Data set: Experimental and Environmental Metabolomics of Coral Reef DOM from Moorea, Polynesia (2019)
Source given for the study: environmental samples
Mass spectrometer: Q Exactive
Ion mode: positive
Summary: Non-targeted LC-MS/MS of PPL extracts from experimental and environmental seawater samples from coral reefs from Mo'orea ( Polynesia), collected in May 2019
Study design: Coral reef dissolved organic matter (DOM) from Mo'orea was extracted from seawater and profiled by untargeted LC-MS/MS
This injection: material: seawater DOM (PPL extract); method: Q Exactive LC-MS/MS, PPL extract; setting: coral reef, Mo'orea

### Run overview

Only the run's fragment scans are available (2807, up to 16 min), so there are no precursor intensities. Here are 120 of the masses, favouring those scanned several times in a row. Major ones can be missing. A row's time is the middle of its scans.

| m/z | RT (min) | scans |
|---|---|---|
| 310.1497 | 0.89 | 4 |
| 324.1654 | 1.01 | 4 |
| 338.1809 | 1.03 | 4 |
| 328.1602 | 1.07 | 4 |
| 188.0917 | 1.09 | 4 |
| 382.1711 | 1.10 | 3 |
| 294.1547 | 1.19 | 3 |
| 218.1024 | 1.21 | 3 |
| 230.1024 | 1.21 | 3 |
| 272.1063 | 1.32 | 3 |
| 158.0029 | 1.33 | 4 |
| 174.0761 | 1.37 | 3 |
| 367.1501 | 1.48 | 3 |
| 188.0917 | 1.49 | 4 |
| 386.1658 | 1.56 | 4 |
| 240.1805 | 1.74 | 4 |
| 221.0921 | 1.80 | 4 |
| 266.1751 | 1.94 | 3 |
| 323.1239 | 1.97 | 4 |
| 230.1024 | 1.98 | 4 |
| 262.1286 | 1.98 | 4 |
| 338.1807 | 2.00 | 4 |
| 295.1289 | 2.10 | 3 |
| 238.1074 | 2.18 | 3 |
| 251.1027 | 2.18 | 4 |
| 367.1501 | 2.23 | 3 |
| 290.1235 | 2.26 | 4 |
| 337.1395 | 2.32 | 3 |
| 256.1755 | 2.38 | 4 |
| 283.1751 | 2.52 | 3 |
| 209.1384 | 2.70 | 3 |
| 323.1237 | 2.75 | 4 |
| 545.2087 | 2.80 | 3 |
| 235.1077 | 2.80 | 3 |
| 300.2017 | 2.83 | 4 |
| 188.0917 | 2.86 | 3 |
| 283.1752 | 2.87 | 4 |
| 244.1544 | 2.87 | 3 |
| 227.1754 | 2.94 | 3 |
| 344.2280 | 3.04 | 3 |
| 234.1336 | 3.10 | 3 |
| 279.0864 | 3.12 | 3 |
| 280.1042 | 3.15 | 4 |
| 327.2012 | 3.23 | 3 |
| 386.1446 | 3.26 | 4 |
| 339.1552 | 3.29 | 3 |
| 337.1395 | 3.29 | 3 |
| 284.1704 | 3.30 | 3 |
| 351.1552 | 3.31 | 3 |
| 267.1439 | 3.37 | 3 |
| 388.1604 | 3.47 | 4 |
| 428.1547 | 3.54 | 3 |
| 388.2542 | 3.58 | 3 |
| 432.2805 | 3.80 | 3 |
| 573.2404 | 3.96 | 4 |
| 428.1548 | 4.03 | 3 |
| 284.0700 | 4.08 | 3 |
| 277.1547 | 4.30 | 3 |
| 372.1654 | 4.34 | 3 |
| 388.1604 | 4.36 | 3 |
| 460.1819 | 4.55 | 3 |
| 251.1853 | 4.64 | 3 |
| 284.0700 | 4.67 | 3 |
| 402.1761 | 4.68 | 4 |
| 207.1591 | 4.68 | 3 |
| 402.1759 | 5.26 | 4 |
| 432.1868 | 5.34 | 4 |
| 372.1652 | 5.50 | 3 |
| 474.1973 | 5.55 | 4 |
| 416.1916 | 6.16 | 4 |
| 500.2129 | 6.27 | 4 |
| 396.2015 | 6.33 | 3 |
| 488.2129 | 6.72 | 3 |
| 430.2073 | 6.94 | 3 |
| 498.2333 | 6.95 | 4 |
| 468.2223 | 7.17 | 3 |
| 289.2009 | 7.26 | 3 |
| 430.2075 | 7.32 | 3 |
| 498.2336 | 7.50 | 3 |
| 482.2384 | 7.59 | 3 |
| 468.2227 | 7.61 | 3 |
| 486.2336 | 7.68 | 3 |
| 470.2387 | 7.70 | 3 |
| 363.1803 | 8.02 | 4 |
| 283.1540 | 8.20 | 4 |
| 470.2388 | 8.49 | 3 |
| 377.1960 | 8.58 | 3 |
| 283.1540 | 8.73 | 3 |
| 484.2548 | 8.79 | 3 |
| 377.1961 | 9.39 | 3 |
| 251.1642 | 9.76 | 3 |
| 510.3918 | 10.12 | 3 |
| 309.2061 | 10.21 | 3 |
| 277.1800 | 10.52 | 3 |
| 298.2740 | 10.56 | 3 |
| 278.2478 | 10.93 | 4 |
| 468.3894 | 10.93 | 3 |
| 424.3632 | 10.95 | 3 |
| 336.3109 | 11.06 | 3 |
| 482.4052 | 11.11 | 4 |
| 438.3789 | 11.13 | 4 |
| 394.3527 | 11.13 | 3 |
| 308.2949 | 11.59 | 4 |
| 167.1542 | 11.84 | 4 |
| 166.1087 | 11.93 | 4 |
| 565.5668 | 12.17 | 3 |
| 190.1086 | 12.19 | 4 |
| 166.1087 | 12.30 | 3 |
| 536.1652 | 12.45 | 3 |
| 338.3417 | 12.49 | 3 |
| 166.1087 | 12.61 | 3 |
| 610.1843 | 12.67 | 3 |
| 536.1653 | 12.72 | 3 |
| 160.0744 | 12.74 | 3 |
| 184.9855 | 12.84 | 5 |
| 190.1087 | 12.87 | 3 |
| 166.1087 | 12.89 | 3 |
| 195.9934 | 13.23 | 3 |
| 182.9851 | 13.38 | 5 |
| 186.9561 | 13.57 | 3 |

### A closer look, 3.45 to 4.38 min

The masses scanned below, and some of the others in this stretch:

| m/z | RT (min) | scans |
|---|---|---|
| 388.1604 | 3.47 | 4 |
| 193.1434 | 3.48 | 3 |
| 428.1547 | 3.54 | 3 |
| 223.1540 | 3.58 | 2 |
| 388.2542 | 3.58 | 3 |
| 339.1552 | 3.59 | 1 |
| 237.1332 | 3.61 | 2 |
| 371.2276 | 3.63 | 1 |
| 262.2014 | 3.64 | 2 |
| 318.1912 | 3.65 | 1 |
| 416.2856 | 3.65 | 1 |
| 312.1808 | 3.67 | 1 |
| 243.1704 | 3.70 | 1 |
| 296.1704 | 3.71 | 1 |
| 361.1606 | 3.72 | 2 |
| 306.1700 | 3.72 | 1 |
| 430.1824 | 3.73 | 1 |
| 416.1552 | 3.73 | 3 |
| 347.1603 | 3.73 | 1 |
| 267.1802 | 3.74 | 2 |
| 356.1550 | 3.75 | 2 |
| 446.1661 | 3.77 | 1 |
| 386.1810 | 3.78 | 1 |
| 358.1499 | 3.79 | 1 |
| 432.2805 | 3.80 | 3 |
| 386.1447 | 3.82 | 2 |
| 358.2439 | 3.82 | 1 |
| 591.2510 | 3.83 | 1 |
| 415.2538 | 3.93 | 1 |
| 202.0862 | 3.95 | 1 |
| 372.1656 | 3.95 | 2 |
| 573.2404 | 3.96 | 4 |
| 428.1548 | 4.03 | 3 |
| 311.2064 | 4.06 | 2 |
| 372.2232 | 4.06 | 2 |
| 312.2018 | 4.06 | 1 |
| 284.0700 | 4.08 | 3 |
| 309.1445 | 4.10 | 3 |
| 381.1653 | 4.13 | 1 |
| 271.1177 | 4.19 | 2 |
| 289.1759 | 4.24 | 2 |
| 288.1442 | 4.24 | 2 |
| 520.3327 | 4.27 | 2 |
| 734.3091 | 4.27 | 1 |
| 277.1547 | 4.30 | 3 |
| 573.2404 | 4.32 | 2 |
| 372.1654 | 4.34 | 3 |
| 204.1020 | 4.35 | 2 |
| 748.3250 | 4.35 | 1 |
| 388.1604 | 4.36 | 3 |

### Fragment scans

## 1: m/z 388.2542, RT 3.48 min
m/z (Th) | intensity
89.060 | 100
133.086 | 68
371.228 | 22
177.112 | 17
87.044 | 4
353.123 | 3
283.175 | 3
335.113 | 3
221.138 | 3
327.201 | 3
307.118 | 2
Octaethylene glycol, OCCOCCOCCOCCOCCOCCOCCOCCO; C16H34O9, [M+NH4]+. No standard was run. (p = 0.90). Likely class: Organooxygen compounds.
Peak assignments: 87.044 C4H7O2+; 89.060 C4H9O2+ (piece *CCOCCO); 133.086 C6H13O3+ (piece *CCOCCOCCO); 177.112 C8H17O4+ (piece *CCOCCOCCOCCO); 371.228 C16H35O9+ (loss of NH3)
Ranked candidates for C16H34O9 [M+NH4]+: Octaethylene glycol, OCCOCCOCCOCCOCCOCCOCCOCCO: 0.90; none of these: 0.10

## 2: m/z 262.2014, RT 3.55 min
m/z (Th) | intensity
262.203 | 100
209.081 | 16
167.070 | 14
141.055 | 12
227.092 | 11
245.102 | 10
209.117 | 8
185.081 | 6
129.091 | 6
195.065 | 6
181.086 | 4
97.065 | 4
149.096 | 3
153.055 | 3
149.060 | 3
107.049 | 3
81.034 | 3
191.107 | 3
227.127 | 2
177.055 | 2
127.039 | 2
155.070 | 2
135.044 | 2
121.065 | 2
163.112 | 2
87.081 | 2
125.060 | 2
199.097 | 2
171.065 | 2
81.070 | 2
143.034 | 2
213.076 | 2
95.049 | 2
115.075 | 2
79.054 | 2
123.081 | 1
Tentative composition C13H28NO4+. This scan alone may not settle the call.

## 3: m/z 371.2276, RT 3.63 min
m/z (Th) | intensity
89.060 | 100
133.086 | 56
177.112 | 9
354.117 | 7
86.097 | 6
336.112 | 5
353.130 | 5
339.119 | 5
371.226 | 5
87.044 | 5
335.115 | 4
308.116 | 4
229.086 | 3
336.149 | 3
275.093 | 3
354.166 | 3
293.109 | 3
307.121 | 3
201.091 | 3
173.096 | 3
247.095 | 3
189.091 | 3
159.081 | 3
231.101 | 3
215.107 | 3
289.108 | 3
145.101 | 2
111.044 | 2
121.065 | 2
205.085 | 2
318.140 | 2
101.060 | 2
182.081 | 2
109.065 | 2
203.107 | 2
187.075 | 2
Elutes with scan 1, and the two masses fit one molecule, C16H34O9, as [M+NH4]+ there and [M+H]+ here. Tentatively Octaethylene glycol, OCCOCCOCCOCCOCCOCCOCCOCCO (C16H34O9, [M+H]+). (p = 0.64).
Peak assignments: 87.044 C4H7O2+; 89.060 C4H9O2+; 133.086 C6H13O3+; 177.112 C8H17O4+; 371.226 C16H35O9+ (precursor)
Ranked candidates for C16H34O9 [M+H]+: Octaethylene glycol, OCCOCCOCCOCCOCCOCCOCCOCCO: 0.64; none of these: 0.36

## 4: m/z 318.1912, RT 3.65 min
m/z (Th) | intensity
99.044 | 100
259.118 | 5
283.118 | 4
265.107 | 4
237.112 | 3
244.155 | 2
Tentative composition C15H28NO6+. (p = 0.72).
Peak assignments: 99.044 C5H7O2+; 259.118 C12H19O6+ (loss of C3H9N)

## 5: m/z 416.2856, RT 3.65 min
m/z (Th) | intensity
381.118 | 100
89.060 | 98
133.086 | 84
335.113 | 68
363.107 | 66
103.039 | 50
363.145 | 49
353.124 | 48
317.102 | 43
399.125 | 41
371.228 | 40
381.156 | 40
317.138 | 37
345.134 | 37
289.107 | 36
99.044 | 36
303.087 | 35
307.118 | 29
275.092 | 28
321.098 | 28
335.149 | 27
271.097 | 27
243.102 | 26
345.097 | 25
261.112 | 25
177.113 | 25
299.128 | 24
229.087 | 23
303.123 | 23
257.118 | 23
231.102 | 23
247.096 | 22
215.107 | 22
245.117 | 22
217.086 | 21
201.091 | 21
Composition C18H42NO9+; not identified further. This scan alone may not settle the call. Some main peaks are unassigned, so the spectrum may be mixed.

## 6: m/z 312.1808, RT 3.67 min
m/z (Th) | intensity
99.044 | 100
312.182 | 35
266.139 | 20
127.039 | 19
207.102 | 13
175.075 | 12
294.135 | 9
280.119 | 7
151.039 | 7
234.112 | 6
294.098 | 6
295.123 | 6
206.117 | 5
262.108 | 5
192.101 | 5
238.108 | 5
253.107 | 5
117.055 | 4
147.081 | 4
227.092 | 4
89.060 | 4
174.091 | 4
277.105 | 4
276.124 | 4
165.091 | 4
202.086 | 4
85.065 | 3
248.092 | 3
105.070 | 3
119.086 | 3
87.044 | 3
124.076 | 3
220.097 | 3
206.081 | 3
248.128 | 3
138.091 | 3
Tentative composition C16H26NO5+. (p = 0.57).
Peak assignments: 89.060 C4H9O2+; 99.044 C5H7O2+; 117.055 C5H9O3+; 127.039 C6H7O3+; 147.081 C10H11O+; 151.039 C8H7O3+; 192.101 C11H14NO2+; 206.117 C12H16NO2+; 207.102 C12H15O3+; 227.092 C11H15O5+ (loss of C5H11N); 234.112 C13H16NO3+; 238.108 C12H16NO4+ (loss of C4H10O); 253.107 C13H17O5+ (loss of C3H9N); 266.139 C14H20NO4+ (loss of C2H6O); 312.182 C16H26NO5+ (precursor)

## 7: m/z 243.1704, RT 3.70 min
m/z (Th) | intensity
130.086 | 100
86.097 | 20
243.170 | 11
Ion C12H23N2O3+, likely [M+H]+ of C12H22N2O3; structure open. (p = 0.89).
Peak assignments: 86.097 C5H12N+; 130.086 C6H12NO2+; 243.170 C12H23N2O3+ (precursor)

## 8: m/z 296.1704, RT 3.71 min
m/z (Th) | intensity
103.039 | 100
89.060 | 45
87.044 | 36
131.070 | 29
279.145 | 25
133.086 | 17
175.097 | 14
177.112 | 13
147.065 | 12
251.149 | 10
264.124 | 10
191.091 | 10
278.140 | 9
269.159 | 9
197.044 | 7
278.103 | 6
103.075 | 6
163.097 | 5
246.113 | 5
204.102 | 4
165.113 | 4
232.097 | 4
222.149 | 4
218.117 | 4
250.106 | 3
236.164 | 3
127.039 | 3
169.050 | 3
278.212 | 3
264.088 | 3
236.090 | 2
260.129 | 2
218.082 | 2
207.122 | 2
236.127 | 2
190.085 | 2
Tentatively 1,4,7,10,13,16-hexaoxacyclooctadecan-2-one, O=C1COCCOCCOCCOCCOCCO1 (C12H22O7, [M+NH4]+). (p = 0.65).
Peak assignments: 87.044 C4H7O2+; 89.060 C4H9O2+; 103.039 C4H7O3+; 103.075 C5H11O2+; 131.070 C6H11O3+; 133.086 C6H13O3+; 147.065 C6H11O4+; 163.097 C7H15O4+; 175.097 C8H15O4+; 177.112 C8H17O4+; 191.091 C8H15O5+; 251.149 C11H23O6+ (loss of CH3NO); 269.159 C11H25O7+ (loss of HCN); 279.145 C12H23O7+ (loss of NH3)
Ranked candidates for C12H22O7 [M+NH4]+: 1,4,7,10,13,16-hexaoxacyclooctadecan-2-one, O=C1COCCOCCOCCOCCOCCO1: 0.65; none of these: 0.35

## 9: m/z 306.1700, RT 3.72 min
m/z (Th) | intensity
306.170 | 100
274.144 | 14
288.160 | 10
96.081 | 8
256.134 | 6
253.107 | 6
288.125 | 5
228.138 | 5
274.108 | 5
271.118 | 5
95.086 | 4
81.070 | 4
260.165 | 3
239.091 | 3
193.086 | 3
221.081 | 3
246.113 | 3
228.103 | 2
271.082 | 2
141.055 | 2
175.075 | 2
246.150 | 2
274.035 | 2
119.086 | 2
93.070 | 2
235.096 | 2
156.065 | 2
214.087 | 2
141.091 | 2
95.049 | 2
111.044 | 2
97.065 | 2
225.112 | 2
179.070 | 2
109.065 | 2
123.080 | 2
Ion C17H24NO4+, likely [M+H]+ of C17H23NO4; structure open. (p = 0.85).
Peak assignments: 81.070 C6H9+; 93.070 C7H9+; 95.049 C6H7O+; 95.086 C7H11+; 96.081 C6H10N+; 97.065 C6H9O+; 109.065 C7H9O+; 111.044 C6H7O2+; 119.086 C9H11+; 123.080 C8H11O+; 141.055 C7H9O3+; 141.091 C8H13O2+; 156.065 C7H10NO3+; 175.075 C11H11O2+; 179.070 C10H11O3+; 193.086 C11H13O3+; 221.081 C12H13O4+ (loss of C5H11N); 225.112 C12H17O4+ (loss of C5H7N); 228.103 C14H14NO2+; 228.138 C15H18NO+ (loss of C2H6O3); 235.096 C13H15O4+ (loss of C4H9N); 246.113 C14H16NO3+ (loss of C3H8O); 256.134 C16H18NO2+; 260.165 C16H22NO2+ (loss of CH2O2); 274.144 C16H20NO3+ (loss of CH4O); 288.160 C17H22NO3+ (loss of H2O); 306.170 C17H24NO4+ (precursor)

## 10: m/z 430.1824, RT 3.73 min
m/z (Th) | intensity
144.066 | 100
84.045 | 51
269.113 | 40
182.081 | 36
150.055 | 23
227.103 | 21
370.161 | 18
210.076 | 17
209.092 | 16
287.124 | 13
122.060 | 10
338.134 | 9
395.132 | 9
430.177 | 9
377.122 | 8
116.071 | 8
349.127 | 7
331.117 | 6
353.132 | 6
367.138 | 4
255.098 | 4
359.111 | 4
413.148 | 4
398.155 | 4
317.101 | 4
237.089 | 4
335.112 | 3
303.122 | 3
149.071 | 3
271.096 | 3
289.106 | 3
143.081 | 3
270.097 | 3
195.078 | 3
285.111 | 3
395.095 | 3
Tentative composition C18H28N3O9+. (p = 0.54).
Peak assignments: 84.045 C4H6NO+; 116.071 C5H10NO2+; 122.060 C7H8NO+; 144.066 C6H10NO3+; 150.055 C8H8NO2+; 182.081 C9H12NO3+; 209.092 C10H13N2O3+; 210.076 C10H12NO4+; 227.103 C10H15N2O4+; 255.098 C11H15N2O5+; 269.113 C12H17N2O5+; 287.124 C12H19N2O6+; 338.134 C15H20N3O6+ (loss of C3H8O3); 370.161 C16H24N3O7+ (loss of C2H4O2); 430.177 C18H28N3O9+ (precursor)

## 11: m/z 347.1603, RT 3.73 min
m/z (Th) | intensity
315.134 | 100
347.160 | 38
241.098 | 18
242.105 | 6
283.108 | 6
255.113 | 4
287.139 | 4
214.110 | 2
Tentatively COc1cc(-c2nc3c(n2O)C(=O)CC(C)(C)C3)cc(OC)c1OC or a related isomer (C18H22N2O5, [M+H]+). (p = 0.52).
Peak assignments: 241.098 C14H13N2O2+; 255.113 C15H15N2O2+ (loss of C3H8O3); 283.108 C16H15N2O3+; 287.139 C16H19N2O3+ (loss of C2H4O2); 315.134 C17H19N2O4+ (loss of CH4O); 347.160 C18H23N2O5+ (precursor)

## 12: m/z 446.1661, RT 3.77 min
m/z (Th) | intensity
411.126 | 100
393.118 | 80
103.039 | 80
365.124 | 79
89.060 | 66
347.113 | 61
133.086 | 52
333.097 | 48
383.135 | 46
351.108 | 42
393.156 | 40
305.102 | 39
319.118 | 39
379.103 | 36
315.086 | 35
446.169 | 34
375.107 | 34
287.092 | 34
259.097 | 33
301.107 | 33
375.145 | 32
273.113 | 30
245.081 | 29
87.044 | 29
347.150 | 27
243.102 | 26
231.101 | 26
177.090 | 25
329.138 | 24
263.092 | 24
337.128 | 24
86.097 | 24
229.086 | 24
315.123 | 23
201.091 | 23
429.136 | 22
Composition C19H28NO11+; not identified further. (p = 0.95).
Peak assignments: 87.044 C4H7O2+; 89.060 C4H9O2+; 103.039 C4H7O3+; 133.086 C6H13O3+; 201.091 C13H13O2+; 229.086 C14H13O3+; 231.101 C14H15O3+; 243.102 C15H15O3+; 245.081 C14H13O4+; 263.092 C14H15O5+; 273.113 C16H17O4+; 287.092 C16H15O5+; 301.107 C17H17O5+; 305.102 C16H17O6+; 315.086 C17H15O6+; 315.123 C18H19O5+; 319.118 C17H19O6+; 333.097 C17H17O7+; 337.128 C17H21O7+; 347.113 C18H19O7+; 351.108 C17H19O8+; 365.124 C18H21O8+; 375.107 C19H19O8+; 379.103 C18H19O9+; 393.118 C19H21O9+ (loss of 2 H2O + NH3); 446.169 C19H28NO11+ (precursor)

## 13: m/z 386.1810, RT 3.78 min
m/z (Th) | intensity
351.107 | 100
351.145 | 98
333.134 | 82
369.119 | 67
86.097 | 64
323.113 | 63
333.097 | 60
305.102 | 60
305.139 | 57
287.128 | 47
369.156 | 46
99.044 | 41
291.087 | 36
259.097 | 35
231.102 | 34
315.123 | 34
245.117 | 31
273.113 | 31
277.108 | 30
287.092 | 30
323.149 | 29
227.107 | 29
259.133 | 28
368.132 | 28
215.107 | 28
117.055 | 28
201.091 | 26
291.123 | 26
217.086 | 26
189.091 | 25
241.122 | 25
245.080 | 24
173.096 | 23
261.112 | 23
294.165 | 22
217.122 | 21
Composition C18H28NO8+; not identified further. (p = 1.00).
Peak assignments: 99.044 C5H7O2+; 117.055 C5H9O3+; 173.096 C12H13O+; 189.091 C12H13O2+; 201.091 C13H13O2+; 217.122 C14H17O2+; 227.107 C15H15O2+; 241.122 C16H17O2+; 245.117 C15H17O3+; 259.097 C15H15O4+; 259.133 C16H19O3+; 261.112 C15H17O4+; 273.113 C16H17O4+; 277.108 C15H17O5+; 287.092 C16H15O5+; 287.128 C17H19O4+; 291.087 C15H15O6+; 291.123 C16H19O5+; 305.102 C16H17O6+; 305.139 C17H21O5+; 315.123 C18H19O5+; 323.113 C16H19O7+; 323.149 C17H23O6+ (loss of CH5NO2); 333.134 C18H21O6+ (loss of 2 H2O + NH3); 351.145 C18H23O7+ (loss of H2O + NH3)

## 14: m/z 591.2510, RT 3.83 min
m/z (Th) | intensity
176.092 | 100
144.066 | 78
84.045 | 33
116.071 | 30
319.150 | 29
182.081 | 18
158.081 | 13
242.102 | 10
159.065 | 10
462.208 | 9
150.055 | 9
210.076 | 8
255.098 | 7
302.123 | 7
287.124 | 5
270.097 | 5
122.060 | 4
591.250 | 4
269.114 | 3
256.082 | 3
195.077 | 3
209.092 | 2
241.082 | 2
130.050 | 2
Tentative composition C24H39N4O13+. Another ion of the same compound would help confirm this. (p = 0.90).
Peak assignments: 84.045 C4H6NO+; 116.071 C5H10NO2+; 122.060 C7H8NO+; 144.066 C6H10NO3+; 150.055 C8H8NO2+; 158.081 C7H12NO3+; 159.065 C7H11O4+; 176.092 C7H14NO4+; 182.081 C9H12NO3+; 210.076 C10H12NO4+; 242.102 C11H16NO5+; 255.098 C11H15N2O5+; 270.097 C12H16NO6+; 287.124 C12H19N2O6+; 302.123 C13H20NO7+; 319.150 C13H23N2O7+; 462.208 C19H32N3O10+; 591.250 C24H39N4O13+ (precursor)

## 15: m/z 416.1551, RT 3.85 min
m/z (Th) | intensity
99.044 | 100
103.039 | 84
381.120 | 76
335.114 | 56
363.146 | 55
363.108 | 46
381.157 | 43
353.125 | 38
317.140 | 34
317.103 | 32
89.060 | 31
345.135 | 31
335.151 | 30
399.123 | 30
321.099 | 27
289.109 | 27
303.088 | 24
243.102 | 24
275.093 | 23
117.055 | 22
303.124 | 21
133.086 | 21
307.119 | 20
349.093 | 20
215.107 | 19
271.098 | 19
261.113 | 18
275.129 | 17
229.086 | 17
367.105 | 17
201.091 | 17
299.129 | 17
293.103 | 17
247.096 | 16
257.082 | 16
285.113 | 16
Ion C18H26NO10+, likely [M+NH4]+ of C18H22O10; structure open.

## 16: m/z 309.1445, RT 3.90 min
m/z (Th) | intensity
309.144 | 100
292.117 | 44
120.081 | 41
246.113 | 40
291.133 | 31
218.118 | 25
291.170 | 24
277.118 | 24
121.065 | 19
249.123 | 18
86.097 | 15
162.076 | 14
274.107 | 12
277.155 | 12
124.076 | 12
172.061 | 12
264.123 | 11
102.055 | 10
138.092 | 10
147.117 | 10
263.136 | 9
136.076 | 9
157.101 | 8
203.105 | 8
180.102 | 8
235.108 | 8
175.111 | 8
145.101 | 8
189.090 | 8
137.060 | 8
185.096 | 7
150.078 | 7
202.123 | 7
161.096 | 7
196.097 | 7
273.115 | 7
Composition C15H21N2O5+; not identified further. (p = 0.99).
Peak assignments: 86.097 C5H12N+; 102.055 C4H8NO2+; 120.081 C8H10N+; 121.065 C8H9O+; 124.076 C7H10NO+; 136.076 C8H10NO+; 137.060 C8H9O2+; 138.092 C8H12NO+; 145.101 C11H13+; 147.117 C11H15+; 157.101 C12H13+; 161.096 C11H13O+; 162.076 C6H12NO4+; 172.061 C7H10NO4+; 175.111 C12H15O+; 180.102 C10H14NO2+; 185.096 C13H13O+; 196.097 C10H14NO3+; 202.123 C13H16NO+; 218.118 C13H16NO2+ (loss of C2H5NO3); 235.108 C12H15N2O3+ (loss of C3H6O2); 246.113 C14H16NO3+ (loss of CH5NO2); 249.123 C13H17N2O3+ (loss of C2H4O2); 264.123 C14H18NO4+ (loss of CH3NO); 274.107 C15H16NO4+ (loss of H2O + NH3); 277.118 C14H17N2O4+ (loss of CH4O); 291.133 C15H19N2O4+ (loss of H2O); 309.144 C15H21N2O5+ (precursor)

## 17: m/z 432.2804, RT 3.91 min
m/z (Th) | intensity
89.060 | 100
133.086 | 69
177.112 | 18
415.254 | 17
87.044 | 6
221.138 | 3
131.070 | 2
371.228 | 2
[M+NH4]+ of C18H38O10, probably Nonaethylene glycol, OCCOCCOCCOCCOCCOCCOCCOCCOCCO. (p = 0.88). Likely class: Organooxygen compounds.
Peak assignments: 87.044 C4H7O2+; 89.060 C4H9O2+ (piece *CCOCCO); 133.086 C6H13O3+ (piece *CCOCCOCCO); 177.112 C8H17O4+ (piece *CCOCCOCCOCCO); 415.254 C18H39O10+ (loss of NH3)
Ranked candidates for C18H38O10 [M+NH4]+: Nonaethylene glycol, OCCOCCOCCOCCOCCOCCOCCOCCOCCO: 0.88; none of these: 0.12

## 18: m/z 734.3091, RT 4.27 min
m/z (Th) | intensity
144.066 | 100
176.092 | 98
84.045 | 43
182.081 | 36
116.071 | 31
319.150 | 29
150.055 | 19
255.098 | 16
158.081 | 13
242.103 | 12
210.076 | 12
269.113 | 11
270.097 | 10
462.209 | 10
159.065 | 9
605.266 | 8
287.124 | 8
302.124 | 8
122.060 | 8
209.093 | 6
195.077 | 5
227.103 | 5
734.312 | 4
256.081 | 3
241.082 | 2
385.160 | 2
By mass alone: 159.065 C7H11O4+, 158.081 C7H12NO3+, 144.066 C6H10NO3+, 122.060 C7H8NO+, 116.071 C5H10NO2+, 84.045 C4H6NO+.

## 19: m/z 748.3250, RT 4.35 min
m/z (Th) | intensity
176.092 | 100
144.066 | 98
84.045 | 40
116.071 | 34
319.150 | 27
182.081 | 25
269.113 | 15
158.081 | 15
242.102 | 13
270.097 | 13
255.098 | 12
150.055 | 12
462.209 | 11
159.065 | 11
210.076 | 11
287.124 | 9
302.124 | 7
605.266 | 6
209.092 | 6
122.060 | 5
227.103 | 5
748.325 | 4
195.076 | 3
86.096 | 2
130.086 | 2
By mass alone: 159.065 C7H11O4+, 158.081 C7H12NO3+, 144.066 C6H10NO3+, 116.071 C5H10NO2+, 84.045 C4H6NO+.

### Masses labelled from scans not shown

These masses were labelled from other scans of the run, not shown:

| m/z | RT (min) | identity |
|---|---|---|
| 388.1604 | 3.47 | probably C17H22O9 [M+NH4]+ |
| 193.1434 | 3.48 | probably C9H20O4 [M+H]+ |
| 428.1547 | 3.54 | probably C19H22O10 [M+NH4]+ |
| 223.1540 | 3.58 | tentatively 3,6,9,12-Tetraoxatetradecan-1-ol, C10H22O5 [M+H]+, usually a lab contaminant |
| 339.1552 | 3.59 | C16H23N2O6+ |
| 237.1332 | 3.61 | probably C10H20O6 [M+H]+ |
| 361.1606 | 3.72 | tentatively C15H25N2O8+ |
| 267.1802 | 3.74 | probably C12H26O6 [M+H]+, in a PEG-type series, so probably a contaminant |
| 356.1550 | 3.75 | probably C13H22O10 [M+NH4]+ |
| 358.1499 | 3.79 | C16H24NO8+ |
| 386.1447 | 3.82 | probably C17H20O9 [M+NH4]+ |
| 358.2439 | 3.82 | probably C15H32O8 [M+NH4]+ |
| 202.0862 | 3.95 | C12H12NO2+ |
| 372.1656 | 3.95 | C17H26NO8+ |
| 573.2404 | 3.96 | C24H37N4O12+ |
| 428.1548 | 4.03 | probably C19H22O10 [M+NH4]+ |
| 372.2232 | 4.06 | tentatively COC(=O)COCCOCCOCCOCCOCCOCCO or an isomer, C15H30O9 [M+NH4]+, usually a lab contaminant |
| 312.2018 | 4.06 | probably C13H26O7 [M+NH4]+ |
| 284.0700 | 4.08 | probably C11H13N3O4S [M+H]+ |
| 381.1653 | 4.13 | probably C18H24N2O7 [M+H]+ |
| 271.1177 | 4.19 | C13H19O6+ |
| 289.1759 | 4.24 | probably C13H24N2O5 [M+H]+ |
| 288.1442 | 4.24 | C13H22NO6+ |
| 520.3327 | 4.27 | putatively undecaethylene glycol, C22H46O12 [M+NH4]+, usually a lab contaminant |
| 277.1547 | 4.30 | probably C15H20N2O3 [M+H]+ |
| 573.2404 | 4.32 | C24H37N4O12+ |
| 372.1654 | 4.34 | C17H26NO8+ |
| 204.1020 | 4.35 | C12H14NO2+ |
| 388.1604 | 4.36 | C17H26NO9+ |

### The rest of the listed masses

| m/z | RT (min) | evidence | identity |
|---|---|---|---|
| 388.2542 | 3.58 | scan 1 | Octaethylene glycol, C16H34O9 [M+NH4]+, usually a lab contaminant |
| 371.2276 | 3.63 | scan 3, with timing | probably [M+H]+ of the molecule that gives 388.2542 (Octaethylene glycol), usually a lab contaminant |
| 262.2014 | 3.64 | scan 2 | tentatively C13H28NO4+ |
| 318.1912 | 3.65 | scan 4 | tentatively C15H28NO6+ |
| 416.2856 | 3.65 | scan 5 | probably C18H42NO9+ (the spectrum may be mixed) |
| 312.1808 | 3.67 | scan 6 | tentatively C16H26NO5+ |
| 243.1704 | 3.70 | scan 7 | probably C12H22N2O3 [M+H]+ |
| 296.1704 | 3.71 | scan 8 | tentatively 1,4,7,10,13,16-hexaoxacyclooctadecan-2-one, C12H22O7 [M+NH4]+, usually a lab contaminant |
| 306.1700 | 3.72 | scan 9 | probably C17H23NO4 [M+H]+ |
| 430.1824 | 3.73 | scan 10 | tentatively C18H28N3O9+ |
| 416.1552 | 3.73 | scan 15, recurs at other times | probably C18H22O10 [M+NH4]+ (perhaps background, or a peak's tail) |
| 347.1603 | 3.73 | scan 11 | tentatively COc1cc(-c2nc3c(n2O)C(=O)CC(C)(C)C3)cc(OC)c1OC or an isomer, C18H22N2O5 [M+H]+ |
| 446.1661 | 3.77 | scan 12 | C19H28NO11+ |
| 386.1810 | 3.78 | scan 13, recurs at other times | C18H28NO8+ (perhaps background, or a peak's tail) |
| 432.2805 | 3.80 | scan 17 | likely Nonaethylene glycol, C18H38O10 [M+NH4]+, usually a lab contaminant |
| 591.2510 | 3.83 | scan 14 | tentatively C24H39N4O13+ |
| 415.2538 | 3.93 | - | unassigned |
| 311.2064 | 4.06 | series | likely a PEG-type polymer or detergent, one of a series 44.026 Da apart in neutral mass |
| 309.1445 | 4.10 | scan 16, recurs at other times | C15H21N2O5+ (perhaps background, or a peak's tail) |
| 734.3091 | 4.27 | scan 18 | unassigned |
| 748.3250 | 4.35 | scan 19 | unassigned |

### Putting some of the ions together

- At 3.58 min, 2 masses probably come from one molecule, Octaethylene glycol (C16H34O9), usually a lab contaminant: 388.2542 [M+NH4]+ and 371.2276 [M+H]+.